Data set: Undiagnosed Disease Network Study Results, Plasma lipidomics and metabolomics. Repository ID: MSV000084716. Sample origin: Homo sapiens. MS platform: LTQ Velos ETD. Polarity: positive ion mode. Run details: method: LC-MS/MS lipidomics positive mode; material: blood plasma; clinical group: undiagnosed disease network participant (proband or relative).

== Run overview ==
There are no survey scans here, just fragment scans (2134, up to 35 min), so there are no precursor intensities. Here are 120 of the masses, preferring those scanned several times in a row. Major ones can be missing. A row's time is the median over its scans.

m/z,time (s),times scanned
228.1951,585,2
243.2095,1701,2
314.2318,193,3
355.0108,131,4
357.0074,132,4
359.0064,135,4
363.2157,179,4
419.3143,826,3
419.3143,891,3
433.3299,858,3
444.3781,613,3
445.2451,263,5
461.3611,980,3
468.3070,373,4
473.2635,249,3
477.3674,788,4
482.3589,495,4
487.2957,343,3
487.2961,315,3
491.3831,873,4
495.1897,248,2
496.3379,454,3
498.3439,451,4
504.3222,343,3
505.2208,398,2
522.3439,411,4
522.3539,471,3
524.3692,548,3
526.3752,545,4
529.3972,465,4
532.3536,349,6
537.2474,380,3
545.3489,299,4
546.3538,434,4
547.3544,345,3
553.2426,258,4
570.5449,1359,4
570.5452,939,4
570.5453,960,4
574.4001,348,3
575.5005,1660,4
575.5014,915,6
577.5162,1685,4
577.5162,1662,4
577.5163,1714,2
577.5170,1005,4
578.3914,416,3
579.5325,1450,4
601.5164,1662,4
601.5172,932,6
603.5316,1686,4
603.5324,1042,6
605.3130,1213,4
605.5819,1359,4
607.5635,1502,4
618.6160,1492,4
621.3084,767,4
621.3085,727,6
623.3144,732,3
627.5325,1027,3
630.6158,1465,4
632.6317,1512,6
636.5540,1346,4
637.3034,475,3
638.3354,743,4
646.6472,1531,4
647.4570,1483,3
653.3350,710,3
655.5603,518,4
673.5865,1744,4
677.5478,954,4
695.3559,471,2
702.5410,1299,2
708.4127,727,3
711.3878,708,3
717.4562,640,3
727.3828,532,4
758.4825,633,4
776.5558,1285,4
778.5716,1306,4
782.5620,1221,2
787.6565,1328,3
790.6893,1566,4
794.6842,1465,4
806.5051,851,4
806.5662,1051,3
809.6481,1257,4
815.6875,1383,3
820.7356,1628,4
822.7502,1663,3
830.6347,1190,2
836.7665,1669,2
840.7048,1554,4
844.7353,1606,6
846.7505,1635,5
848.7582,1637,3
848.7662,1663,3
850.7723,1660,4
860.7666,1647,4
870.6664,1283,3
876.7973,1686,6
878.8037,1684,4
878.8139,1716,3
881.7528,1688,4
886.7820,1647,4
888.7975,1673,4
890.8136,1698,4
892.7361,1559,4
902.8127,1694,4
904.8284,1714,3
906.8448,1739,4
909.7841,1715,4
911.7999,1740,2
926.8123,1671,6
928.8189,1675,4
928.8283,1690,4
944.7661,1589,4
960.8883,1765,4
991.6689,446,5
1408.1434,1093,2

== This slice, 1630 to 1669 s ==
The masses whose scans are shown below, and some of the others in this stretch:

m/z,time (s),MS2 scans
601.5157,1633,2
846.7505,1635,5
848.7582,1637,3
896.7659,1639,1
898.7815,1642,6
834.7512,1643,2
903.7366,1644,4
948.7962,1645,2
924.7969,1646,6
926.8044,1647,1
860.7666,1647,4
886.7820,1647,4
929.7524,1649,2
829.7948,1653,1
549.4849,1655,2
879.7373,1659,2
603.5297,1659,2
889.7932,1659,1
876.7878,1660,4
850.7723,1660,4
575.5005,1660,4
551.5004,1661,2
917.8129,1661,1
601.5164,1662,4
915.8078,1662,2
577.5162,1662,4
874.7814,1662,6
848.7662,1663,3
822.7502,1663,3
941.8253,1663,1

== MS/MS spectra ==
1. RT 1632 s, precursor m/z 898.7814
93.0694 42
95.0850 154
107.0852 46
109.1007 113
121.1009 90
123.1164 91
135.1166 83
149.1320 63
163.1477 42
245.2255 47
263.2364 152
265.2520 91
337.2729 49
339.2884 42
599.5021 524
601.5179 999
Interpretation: Lipid: TG 54:5 (C57H100O6, [M+NH4]+). Only the total of carbons and double bonds is known.
Fragment ions: 93.0694 = C7H9+; 95.0850 = C7H11+; 107.0852 = C8H11+; 109.1007 = C8H13+; 121.1009 = C9H13+; 123.1164 = C9H15+; 135.1166 = C10H15+; 149.1320 = C11H17+; 163.1477 = C12H19+; 245.2255 = C18H29+; 263.2364 = C18H31O+; 265.2520 = C18H33O+; 337.2729 = C21H37O3+; 339.2884 = C21H39O3+; 599.5021 = C39H67O4+; 601.5179 = C39H69O4+

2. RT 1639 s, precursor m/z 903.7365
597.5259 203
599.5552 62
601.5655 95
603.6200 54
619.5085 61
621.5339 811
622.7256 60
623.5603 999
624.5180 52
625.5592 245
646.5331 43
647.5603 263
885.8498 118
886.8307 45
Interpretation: Appears at about the same time as scan 1, and together they fit one molecule, C57H100O6, as [M+NH4]+ there and [M+Na]+ here. That would make the ion C57H100NaO6+.

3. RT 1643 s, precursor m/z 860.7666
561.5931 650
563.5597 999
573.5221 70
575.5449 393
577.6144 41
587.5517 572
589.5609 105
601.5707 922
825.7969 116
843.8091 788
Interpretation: Ion formula C54H102NO6+; adduct and structure open. A better scan would help confirm this.

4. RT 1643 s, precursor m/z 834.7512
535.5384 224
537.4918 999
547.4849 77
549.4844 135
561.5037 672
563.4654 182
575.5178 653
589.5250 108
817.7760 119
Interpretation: Ion formula C52H100NO6+; adduct and structure open.

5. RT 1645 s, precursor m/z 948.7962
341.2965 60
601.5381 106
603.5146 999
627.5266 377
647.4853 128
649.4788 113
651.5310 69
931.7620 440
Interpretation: Ion formula C61H106NO6+; adduct and structure open. A better scan would help confirm this.

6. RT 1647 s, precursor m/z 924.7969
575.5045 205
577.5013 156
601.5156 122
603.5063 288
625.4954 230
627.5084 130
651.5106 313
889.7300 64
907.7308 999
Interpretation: Best ion formula, uncertain: C59H106NO6+. Much of the strong signal is not assigned to this ion.

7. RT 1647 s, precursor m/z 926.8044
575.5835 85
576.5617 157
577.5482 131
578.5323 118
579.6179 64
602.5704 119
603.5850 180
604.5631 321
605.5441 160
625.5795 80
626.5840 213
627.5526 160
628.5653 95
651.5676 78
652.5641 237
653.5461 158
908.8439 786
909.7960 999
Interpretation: Ion formula C59H106NO6+; adduct and structure open. The selected precursor is its M+2 isotope peak.

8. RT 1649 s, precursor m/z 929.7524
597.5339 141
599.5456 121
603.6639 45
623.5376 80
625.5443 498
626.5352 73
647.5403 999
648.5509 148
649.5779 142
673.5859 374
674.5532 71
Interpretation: Best ion formula, uncertain: C59H102NaO6+.
Fragment ions: 647.5403 = C44H71O3+; 673.5859 = C45H78NaO2+

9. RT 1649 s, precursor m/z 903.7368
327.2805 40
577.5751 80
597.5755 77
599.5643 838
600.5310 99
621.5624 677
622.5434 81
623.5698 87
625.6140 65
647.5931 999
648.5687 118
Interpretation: This mass peaks at the same time as that of scan 1, and the two masses fit one molecule, C57H100O6, as [M+NH4]+ there and [M+Na]+ here. The ion is then C57H100NaO6+.

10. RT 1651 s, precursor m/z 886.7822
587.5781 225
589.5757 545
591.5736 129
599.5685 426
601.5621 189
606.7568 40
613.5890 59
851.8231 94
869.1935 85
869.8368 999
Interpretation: Ion formula C56H104NO6+; adduct and structure open. A better scan would help confirm this.

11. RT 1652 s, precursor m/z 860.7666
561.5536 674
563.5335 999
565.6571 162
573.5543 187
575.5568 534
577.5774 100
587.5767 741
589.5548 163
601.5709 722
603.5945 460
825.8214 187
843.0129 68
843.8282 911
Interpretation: Best ion formula, uncertain: C54H102NO6+. Much of the strong signal is not assigned to this ion.

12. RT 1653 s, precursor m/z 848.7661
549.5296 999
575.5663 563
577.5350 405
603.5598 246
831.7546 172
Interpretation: Ion formula C53H102NO6+; adduct and structure open. A better scan would help confirm this.

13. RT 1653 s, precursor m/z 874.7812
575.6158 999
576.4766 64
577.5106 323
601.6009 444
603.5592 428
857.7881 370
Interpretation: Best ion formula, uncertain: C55H104NO6+.

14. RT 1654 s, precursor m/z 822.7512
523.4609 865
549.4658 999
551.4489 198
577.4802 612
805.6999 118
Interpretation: Best ion formula, uncertain: C51H100NO6+. A better scan would help confirm this. Much of the strong signal is not assigned to this ion.

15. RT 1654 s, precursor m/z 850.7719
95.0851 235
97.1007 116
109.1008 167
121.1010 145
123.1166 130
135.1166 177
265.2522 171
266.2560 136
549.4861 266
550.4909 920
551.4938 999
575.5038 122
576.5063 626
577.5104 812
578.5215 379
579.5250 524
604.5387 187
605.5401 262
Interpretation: Ion formula C53H102NO6+; adduct and structure open. The selected precursor is its M+2 isotope peak.

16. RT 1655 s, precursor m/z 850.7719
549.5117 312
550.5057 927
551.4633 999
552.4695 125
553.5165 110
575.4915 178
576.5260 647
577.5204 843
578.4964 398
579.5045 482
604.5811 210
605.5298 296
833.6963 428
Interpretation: Best ion formula, uncertain: C53H102NO6+. The selected precursor is its M+2 isotope peak.

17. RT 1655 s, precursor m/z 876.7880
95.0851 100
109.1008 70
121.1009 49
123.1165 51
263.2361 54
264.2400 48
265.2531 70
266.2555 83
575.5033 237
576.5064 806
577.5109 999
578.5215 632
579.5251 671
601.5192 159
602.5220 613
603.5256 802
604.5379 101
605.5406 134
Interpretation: Best ion formula, uncertain: C55H104NO6+. The selected precursor is its M+2 isotope peak.

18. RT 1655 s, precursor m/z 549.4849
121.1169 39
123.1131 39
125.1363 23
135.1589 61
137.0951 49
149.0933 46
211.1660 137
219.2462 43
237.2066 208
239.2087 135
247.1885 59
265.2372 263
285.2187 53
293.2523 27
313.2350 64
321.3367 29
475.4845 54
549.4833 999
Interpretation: Ion formula C35H65O4+; adduct and structure open. A better scan would help confirm this.

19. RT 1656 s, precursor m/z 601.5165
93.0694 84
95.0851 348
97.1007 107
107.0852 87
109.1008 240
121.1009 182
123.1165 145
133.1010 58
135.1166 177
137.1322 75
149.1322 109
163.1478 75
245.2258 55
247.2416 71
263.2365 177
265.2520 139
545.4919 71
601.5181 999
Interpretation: Best ion formula, uncertain: C39H69O4+. (p = 0.85).
Fragment ions: 93.0694 = C7H9+; 95.0851 = C7H11+; 97.1007 = C7H13+; 107.0852 = C8H11+; 109.1008 = C8H13+; 121.1009 = C9H13+; 123.1165 = C9H15+; 133.1010 = C10H13+; 135.1166 = C10H15+; 137.1322 = C10H17+; 149.1322 = C11H17+; 163.1478 = C12H19+; 245.2258 = C18H29+; 247.2416 = C18H31+; 263.2365 = C18H31O+; 265.2520 = C18H33O+; 545.4919 = C36H65O3+ loss of C3H4O; 601.5181 = C39H69O4+ (precursor)

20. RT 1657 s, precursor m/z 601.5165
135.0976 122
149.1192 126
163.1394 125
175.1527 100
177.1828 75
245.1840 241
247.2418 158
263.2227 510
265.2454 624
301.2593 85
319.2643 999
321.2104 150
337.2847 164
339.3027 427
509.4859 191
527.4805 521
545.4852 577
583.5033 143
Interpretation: Best ion formula, uncertain: C39H69O4+.

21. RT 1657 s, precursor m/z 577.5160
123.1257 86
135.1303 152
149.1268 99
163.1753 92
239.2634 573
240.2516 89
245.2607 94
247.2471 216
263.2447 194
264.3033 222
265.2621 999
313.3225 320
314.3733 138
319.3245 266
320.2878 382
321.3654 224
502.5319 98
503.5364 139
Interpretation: Ion formula C37H69O4+; adduct and structure open. A better scan would help confirm this.

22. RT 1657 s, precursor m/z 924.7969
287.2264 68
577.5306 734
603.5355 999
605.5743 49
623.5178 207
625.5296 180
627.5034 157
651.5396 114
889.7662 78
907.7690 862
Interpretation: Ion formula C59H106NO6+; adduct and structure open.

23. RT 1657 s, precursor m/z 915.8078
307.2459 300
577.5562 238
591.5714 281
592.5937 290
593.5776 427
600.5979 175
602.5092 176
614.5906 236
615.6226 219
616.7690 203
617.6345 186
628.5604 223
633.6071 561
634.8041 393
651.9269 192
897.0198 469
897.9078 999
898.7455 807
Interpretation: Best ion formula, uncertain: C57H107N2O6+. This ion alone may not settle the call.

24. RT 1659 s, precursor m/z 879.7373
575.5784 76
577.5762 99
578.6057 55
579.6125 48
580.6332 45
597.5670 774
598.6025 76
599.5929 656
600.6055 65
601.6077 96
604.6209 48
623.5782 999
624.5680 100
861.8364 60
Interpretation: Ion formula C55H100NaO6+; adduct and structure open. A better scan would help confirm this.

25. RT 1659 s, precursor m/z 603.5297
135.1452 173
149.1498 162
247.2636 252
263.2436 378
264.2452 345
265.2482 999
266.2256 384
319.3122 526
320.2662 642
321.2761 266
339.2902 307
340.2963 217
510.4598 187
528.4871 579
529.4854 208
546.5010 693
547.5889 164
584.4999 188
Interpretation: Best ion formula, uncertain: C39H71O4+. A better scan would help confirm this.

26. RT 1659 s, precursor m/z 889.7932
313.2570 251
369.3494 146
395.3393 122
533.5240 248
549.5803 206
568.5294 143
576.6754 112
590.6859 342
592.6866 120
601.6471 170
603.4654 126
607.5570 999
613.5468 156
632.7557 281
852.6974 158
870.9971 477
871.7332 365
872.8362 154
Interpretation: Best ion formula, uncertain: C55H105N2O6+. This ion alone may not settle the call.

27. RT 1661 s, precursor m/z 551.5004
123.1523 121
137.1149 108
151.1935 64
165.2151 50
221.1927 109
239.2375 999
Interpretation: Best ion formula, uncertain: C35H67O4+.

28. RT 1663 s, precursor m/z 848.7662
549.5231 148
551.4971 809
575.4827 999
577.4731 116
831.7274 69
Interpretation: Ion formula C53H102NO6+; adduct and structure open. A better scan would help confirm this. Much of the strong signal is not assigned to this ion.

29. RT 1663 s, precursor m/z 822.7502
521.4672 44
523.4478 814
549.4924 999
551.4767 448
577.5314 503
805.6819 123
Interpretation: Best ion formula, uncertain: C51H100NO6+.

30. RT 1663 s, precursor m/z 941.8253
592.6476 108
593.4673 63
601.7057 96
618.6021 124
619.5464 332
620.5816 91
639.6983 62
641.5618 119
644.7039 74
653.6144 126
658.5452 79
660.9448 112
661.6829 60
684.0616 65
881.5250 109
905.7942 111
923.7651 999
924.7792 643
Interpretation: Best ion formula, uncertain: C59H109N2O6+. This ion alone may not settle the call.

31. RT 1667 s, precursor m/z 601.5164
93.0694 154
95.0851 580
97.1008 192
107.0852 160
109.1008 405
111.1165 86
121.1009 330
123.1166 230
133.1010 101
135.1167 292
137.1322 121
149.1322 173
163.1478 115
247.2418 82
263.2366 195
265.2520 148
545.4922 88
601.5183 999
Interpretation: Best ion formula, uncertain: C39H69O4+. (p = 0.85).
Fragment ions: 93.0694 = C7H9+; 95.0851 = C7H11+; 97.1008 = C7H13+; 107.0852 = C8H11+; 109.1008 = C8H13+; 111.1165 = C8H15+; 121.1009 = C9H13+; 123.1166 = C9H15+; 133.1010 = C10H13+; 135.1167 = C10H15+; 137.1322 = C10H17+; 149.1322 = C11H17+; 163.1478 = C12H19+; 247.2418 = C18H31+; 263.2366 = C18H31O+; 265.2520 = C18H33O+; 545.4922 = C36H65O3+ loss of C3H4O; 601.5183 = C39H69O4+ (precursor)

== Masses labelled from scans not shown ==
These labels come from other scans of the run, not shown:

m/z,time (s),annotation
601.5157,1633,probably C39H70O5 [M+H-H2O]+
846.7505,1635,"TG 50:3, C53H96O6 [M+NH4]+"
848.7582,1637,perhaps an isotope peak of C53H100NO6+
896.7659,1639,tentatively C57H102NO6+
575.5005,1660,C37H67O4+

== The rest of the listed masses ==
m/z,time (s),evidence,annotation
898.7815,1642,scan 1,"TG 54:5, C57H100O6 [M+NH4]+"
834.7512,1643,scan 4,probably C52H100NO6+
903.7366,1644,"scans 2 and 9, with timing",probably [M+Na]+ of the molecule that gives 898.7815 (TG 54:5)
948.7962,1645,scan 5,probably C61H106NO6+
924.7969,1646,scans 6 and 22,tentatively C59H106NO6+ (the spectrum may be mixed)
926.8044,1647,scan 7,perhaps an isotope peak of C59H106NO6+
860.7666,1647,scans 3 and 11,probably C54H102NO6+
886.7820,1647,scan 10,probably C56H104NO6+
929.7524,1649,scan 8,tentatively C59H102NaO6+
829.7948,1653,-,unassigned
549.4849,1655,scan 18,probably C35H65O4+
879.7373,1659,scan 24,probably C55H100NaO6+
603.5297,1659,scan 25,tentatively C39H71O4+
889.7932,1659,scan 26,tentatively C55H105N2O6+
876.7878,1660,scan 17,perhaps an isotope peak of C55H104NO6+
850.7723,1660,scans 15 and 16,perhaps an isotope peak of C53H102NO6+
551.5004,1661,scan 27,tentatively C35H67O4+
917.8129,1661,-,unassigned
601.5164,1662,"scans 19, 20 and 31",tentatively C39H69O4+
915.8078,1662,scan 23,tentatively C57H107N2O6+
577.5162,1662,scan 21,probably C37H69O4+
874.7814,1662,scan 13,tentatively C55H104NO6+
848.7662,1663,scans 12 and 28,probably C53H102NO6+
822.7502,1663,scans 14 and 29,tentatively C51H100NO6+ (the spectrum may be mixed)
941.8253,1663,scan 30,tentatively C59H109N2O6+

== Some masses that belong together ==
- At 1642 s, 2 masses probably come from one molecule, TG 54:5 (C57H100O6): 898.7815 [M+NH4]+ and 903.7366 [M+Na]+.